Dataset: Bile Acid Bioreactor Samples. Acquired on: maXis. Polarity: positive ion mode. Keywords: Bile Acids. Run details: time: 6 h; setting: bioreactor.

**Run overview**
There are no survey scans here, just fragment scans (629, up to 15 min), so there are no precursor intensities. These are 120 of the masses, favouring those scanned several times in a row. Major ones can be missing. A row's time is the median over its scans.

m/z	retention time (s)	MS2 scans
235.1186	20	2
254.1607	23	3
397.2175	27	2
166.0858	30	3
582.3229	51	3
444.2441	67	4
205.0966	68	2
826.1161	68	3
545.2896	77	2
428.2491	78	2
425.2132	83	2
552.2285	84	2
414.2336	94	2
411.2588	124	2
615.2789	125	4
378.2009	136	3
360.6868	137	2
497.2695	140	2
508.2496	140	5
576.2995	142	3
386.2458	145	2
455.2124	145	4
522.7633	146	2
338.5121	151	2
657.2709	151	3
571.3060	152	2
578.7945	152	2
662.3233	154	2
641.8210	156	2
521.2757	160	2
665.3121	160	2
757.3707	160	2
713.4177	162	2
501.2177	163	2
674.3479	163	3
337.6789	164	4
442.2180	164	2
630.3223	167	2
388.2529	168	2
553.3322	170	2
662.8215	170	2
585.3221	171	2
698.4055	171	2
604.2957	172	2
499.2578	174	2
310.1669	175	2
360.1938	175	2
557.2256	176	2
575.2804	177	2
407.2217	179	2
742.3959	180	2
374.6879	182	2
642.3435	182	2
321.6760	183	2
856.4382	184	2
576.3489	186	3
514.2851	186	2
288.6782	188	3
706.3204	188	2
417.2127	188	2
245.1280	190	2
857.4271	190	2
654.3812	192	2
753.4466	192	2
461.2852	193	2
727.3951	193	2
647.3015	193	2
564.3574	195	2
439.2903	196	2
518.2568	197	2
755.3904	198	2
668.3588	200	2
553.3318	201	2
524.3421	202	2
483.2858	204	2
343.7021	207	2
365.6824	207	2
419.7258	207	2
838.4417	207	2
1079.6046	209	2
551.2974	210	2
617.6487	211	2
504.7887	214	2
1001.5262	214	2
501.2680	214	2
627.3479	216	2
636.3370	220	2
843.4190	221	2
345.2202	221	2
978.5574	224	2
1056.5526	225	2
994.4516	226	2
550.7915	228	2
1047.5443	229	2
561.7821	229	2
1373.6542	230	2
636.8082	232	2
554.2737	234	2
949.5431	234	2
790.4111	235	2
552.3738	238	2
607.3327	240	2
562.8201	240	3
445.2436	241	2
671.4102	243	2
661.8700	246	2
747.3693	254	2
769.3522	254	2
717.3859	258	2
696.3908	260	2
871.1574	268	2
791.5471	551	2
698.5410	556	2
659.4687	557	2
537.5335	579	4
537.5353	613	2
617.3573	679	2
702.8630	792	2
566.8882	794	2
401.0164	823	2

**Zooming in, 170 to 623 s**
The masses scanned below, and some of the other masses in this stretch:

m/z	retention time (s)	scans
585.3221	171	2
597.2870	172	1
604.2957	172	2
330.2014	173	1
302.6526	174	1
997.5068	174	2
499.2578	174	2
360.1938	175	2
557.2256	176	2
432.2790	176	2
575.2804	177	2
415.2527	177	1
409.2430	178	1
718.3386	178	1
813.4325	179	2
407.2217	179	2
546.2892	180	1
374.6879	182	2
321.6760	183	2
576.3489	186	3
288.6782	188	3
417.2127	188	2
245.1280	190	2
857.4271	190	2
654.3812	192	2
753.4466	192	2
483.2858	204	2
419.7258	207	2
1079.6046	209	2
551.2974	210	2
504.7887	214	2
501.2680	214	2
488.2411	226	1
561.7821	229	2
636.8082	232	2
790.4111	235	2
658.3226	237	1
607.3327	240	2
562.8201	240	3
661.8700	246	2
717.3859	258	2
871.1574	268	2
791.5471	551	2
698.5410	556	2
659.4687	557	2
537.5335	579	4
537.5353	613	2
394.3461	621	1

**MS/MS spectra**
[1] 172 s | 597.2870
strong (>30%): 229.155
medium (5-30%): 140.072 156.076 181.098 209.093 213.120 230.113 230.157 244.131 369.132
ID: Likely formula C26H40N6O10 ([M+H]+, ion C26H41N6O10+). This scan alone may not settle the call.
Peaks: 230.113 C9H16N3O4+ | 229.155 C11H21N2O3+ | 213.120 C5H17N4O5+ | 209.093 C10H13N2O3+ | 181.098 C9H13N2O2+ | 156.076 C6H10N3O2+ | 140.072 C7H10NO2+

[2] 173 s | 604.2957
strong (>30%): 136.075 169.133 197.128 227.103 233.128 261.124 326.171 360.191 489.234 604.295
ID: [M+H]+ of C29H41N5O9; probably beta-casochemotide-1, CC(C)C(NC(=O)C1CCCN1C(=O)C(N)Cc1ccc(O)cc1)C(=O)NC(CCC(=O)O)C(=O)N1CCCC1C(=O)O or a near isomer. Class: Polypeptides.
Peaks: 604.295 C29H42N5O9+ precursor | 489.234 C24H33N4O7+ | 261.124 C14H17N2O3+ | 233.128 C13H17N2O2+ | 227.103 C10H15N2O4+ | 197.128 C10H17N2O2+ | 169.133 C9H17N2O+ | 136.075 C8H10NO+

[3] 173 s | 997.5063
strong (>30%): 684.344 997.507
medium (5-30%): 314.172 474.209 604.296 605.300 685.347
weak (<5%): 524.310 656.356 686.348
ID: Best ion formula, uncertain: C46H69N12O13+.

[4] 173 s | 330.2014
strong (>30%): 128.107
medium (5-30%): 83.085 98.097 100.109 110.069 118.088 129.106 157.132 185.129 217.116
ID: Likely formula C15H27N3O5 ([M+H]+, ion C15H28N3O5+). This scan alone may not settle the call.
Peaks: 217.116 C9H17N2O4+ | 185.129 C9H17N2O2+ | 157.132 C8H17N2O+ | 128.107 C7H14NO+ | 110.069 C5H8N3+ | 98.097 C6H12N+ | 83.085 C6H11+

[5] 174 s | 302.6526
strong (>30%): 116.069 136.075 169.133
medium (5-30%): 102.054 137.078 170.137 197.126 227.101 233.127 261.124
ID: Small ions: 102.054 C4H8NO2+. No confident formula. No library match.

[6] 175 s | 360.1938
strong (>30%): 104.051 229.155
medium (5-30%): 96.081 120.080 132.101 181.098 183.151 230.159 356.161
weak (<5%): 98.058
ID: Likely formula C16H29N3O4S ([M+H]+, ion C16H30N3O4S+).
Peaks: 229.155 C11H21N2O3+ | 183.151 C10H19N2O+ | 181.098 C9H13N2O2+ | 132.101 C6H14NO2+ | 120.080 C8H10N+ | 104.051 C7H6N+ | 96.081 C6H10N+
Chance of each structure for C16H29N3O4S [M+H]+: Met-Pro-Ile, CCC(C)C(NC(=O)C1CCCN1C(=O)C(N)CCSC)C(=O)O (26%) | Met-Pro-Leu, CSCCC(N)C(=O)N1CCCC1C(=O)NC(CC(C)C)C(=O)O (21%) | none of these (53%)

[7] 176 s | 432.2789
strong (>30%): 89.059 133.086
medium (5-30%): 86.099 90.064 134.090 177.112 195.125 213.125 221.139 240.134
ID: Best ion formula, uncertain: C18H42NO10+. This scan alone may not settle the call.
Peaks: 221.139 C10H21O5+ | 213.125 C15H17O+ | 177.112 C8H17O4+ | 133.086 C6H13O3+ | 89.059 C4H9O2+

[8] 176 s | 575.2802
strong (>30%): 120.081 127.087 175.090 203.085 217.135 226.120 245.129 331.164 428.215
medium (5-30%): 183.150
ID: Likely formula C27H38N6O8 ([M+H]+, ion C27H39N6O8+).
Peaks: 245.129 C14H17N2O2+ | 226.120 C10H16N3O3+ | 217.135 C13H17N2O+ | 203.085 C16H11+ | 183.150 C10H19N2O+ | 127.087 C6H11N2O+ | 120.081 C8H10N+
Chance of each structure for C27H38N6O8 [M+H]+: CC(NC(=O)CNC(=O)C1CCCN1C(=O)C1CCCN1C(=O)C(N)Cc1ccccc1)C(=O)NC(CO)C(=O)O (in silico) (14%) | NC(=O)CCC(NC(=O)C1CCCN1C(=O)C1CCCN1C(=O)C(N)Cc1ccccc1)C(=O)NC(CO)C(=O)O (7%) | none of these (79%)

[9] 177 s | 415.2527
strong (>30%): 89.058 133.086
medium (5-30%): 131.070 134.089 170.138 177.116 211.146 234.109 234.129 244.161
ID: Likely Nonaethylene glycol, OCCOCCOCCOCCOCCOCCOCCOCCOCCO (C18H38O10, [M+H]+).
Peaks: 211.146 C16H19+ | 133.086 C6H13O3+ (*CCOCCOCCO) | 131.070 C6H11O3+ | 89.058 C4H9O2+ (*CCOCCO)
Chance of each structure for C18H38O10 [M+H]+: Nonaethylene glycol, OCCOCCOCCOCCOCCOCCOCCOCCOCCO (82%) | OCCOCCOCCOCC(COCCO)COCCOCCOCCO (3%) | none of these (15%)

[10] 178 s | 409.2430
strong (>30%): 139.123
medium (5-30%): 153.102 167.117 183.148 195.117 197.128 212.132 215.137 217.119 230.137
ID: No confident formula. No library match.

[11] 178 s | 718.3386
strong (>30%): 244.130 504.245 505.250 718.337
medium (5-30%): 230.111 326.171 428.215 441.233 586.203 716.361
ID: No confident formula. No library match.

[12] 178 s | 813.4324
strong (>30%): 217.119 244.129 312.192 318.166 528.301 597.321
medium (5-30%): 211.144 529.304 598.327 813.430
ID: Likely formula C36H60N8O13 ([M+H]+, ion C36H61N8O13+).
Peaks: 813.430 C36H61N8O13+ precursor | 211.144 C11H19N2O2+

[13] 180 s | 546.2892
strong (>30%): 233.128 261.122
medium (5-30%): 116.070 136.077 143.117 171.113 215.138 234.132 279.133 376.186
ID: [M+H]+ of C27H39N5O7; a weak lead is CC(N)C(=O)NC(C(=O)N1CCCC1C(=O)NC(Cc1ccc(O)cc1)C(=O)N1CCCC1C(=O)O)C(C)C or something close to it. Class: Polypeptides.
Peaks: 233.128 C13H17N2O2+ | 215.138 C10H19N2O3+ | 171.113 C8H15N2O2+ | 143.117 C7H15N2O+ | 136.077 C8H10NO+ | 116.070 C5H10NO2+

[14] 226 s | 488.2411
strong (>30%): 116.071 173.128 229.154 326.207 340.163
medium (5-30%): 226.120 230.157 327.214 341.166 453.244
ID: Small ions: 116.071 C5H10NO2+. No confident formula. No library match.

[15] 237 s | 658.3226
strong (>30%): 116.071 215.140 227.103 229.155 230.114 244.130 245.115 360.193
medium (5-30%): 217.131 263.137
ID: Small ions: 116.071 C5H10NO2+. No confident formula. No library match.

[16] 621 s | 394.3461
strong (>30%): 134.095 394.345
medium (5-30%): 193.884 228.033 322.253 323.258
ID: Tentatively DODPA, CC(C)(C)CC(C)(C)c1ccc(Nc2ccc(C(C)(C)CC(C)(C)C)cc2)cc1 (C28H43N, [M+H]+). Class: Benzene and substituted derivatives.
Peaks: 394.345 C28H44N+ precursor | 322.253 C23H32N+ | 134.095 C9H12N+
Chance of each structure for C28H43N [M+H]+: DODPA, CC(C)(C)CC(C)(C)c1ccc(Nc2ccc(C(C)(C)CC(C)(C)C)cc2)cc1 (70%) | CCCCCC(C)(C)c1ccc(Nc2ccc(C(C)(C)CCCCC)cc2)cc1 (12%) | CCC(C)(C)C(C)(C)c1ccc(Nc2ccc(C(C)(C)C(C)(C)CC)cc2)cc1 (4%) | none of these (14%)

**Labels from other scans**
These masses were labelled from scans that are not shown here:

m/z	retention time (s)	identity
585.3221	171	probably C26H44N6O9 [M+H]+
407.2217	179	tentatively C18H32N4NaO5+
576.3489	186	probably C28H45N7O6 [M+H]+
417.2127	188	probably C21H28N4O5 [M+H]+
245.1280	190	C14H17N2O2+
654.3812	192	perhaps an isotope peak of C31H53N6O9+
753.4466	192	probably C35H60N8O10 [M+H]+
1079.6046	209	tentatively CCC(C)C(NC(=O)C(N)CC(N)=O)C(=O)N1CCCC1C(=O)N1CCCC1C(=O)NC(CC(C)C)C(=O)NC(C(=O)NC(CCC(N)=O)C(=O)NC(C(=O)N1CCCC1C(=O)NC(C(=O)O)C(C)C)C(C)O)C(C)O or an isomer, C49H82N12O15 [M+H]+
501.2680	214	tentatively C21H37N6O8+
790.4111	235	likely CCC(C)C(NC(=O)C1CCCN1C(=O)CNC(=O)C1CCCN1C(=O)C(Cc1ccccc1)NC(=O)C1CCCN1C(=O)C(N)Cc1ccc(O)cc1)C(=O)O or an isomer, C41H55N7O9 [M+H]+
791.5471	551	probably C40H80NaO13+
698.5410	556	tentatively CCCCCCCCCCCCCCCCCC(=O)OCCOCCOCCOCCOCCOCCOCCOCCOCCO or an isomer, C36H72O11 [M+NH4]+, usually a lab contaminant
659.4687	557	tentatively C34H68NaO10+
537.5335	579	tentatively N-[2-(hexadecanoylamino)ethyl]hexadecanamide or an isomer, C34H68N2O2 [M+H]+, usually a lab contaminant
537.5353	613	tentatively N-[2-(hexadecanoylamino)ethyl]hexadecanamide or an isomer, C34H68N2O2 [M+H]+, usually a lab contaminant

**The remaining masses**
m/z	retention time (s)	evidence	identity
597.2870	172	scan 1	probably C26H40N6O10 [M+H]+
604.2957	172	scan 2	likely beta-casochemotide-1 or an isomer, C29H41N5O9 [M+H]+
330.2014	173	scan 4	probably C15H27N3O5 [M+H]+
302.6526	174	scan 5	unlabelled
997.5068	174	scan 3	tentatively C46H69N12O13+
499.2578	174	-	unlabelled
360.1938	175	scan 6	probably C16H29N3O4S [M+H]+
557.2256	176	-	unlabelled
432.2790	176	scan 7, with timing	probably [M+NH4]+ of the molecule that gives 415.2527 (likely Nonaethylene glycol), usually a lab contaminant
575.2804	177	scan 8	probably C27H38N6O8 [M+H]+
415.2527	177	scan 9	likely Nonaethylene glycol, C18H38O10 [M+H]+, usually a lab contaminant
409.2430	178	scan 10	unlabelled
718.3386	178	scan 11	unlabelled
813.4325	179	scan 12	probably C36H60N8O13 [M+H]+
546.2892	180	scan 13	tentatively CC(N)C(=O)NC(C(=O)N1CCCC1C(=O)NC(Cc1ccc(O)cc1)C(=O)N1CCCC1C(=O)O)C(C)C or an isomer, C27H39N5O7 [M+H]+
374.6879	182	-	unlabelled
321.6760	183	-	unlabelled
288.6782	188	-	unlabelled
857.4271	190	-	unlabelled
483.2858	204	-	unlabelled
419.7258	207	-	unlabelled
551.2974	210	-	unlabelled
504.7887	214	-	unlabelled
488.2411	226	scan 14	unlabelled
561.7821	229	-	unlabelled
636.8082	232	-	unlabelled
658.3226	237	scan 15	unlabelled
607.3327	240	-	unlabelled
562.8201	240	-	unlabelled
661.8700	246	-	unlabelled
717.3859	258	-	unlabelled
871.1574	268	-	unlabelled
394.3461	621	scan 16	tentatively DODPA, C28H43N [M+H]+, usually a lab contaminant

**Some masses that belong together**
- At 177 s, 2 masses probably come from one molecule, likely Nonaethylene glycol (C18H38O10), usually a lab contaminant: 415.2527 [M+H]+ and 432.2790 [M+NH4]+.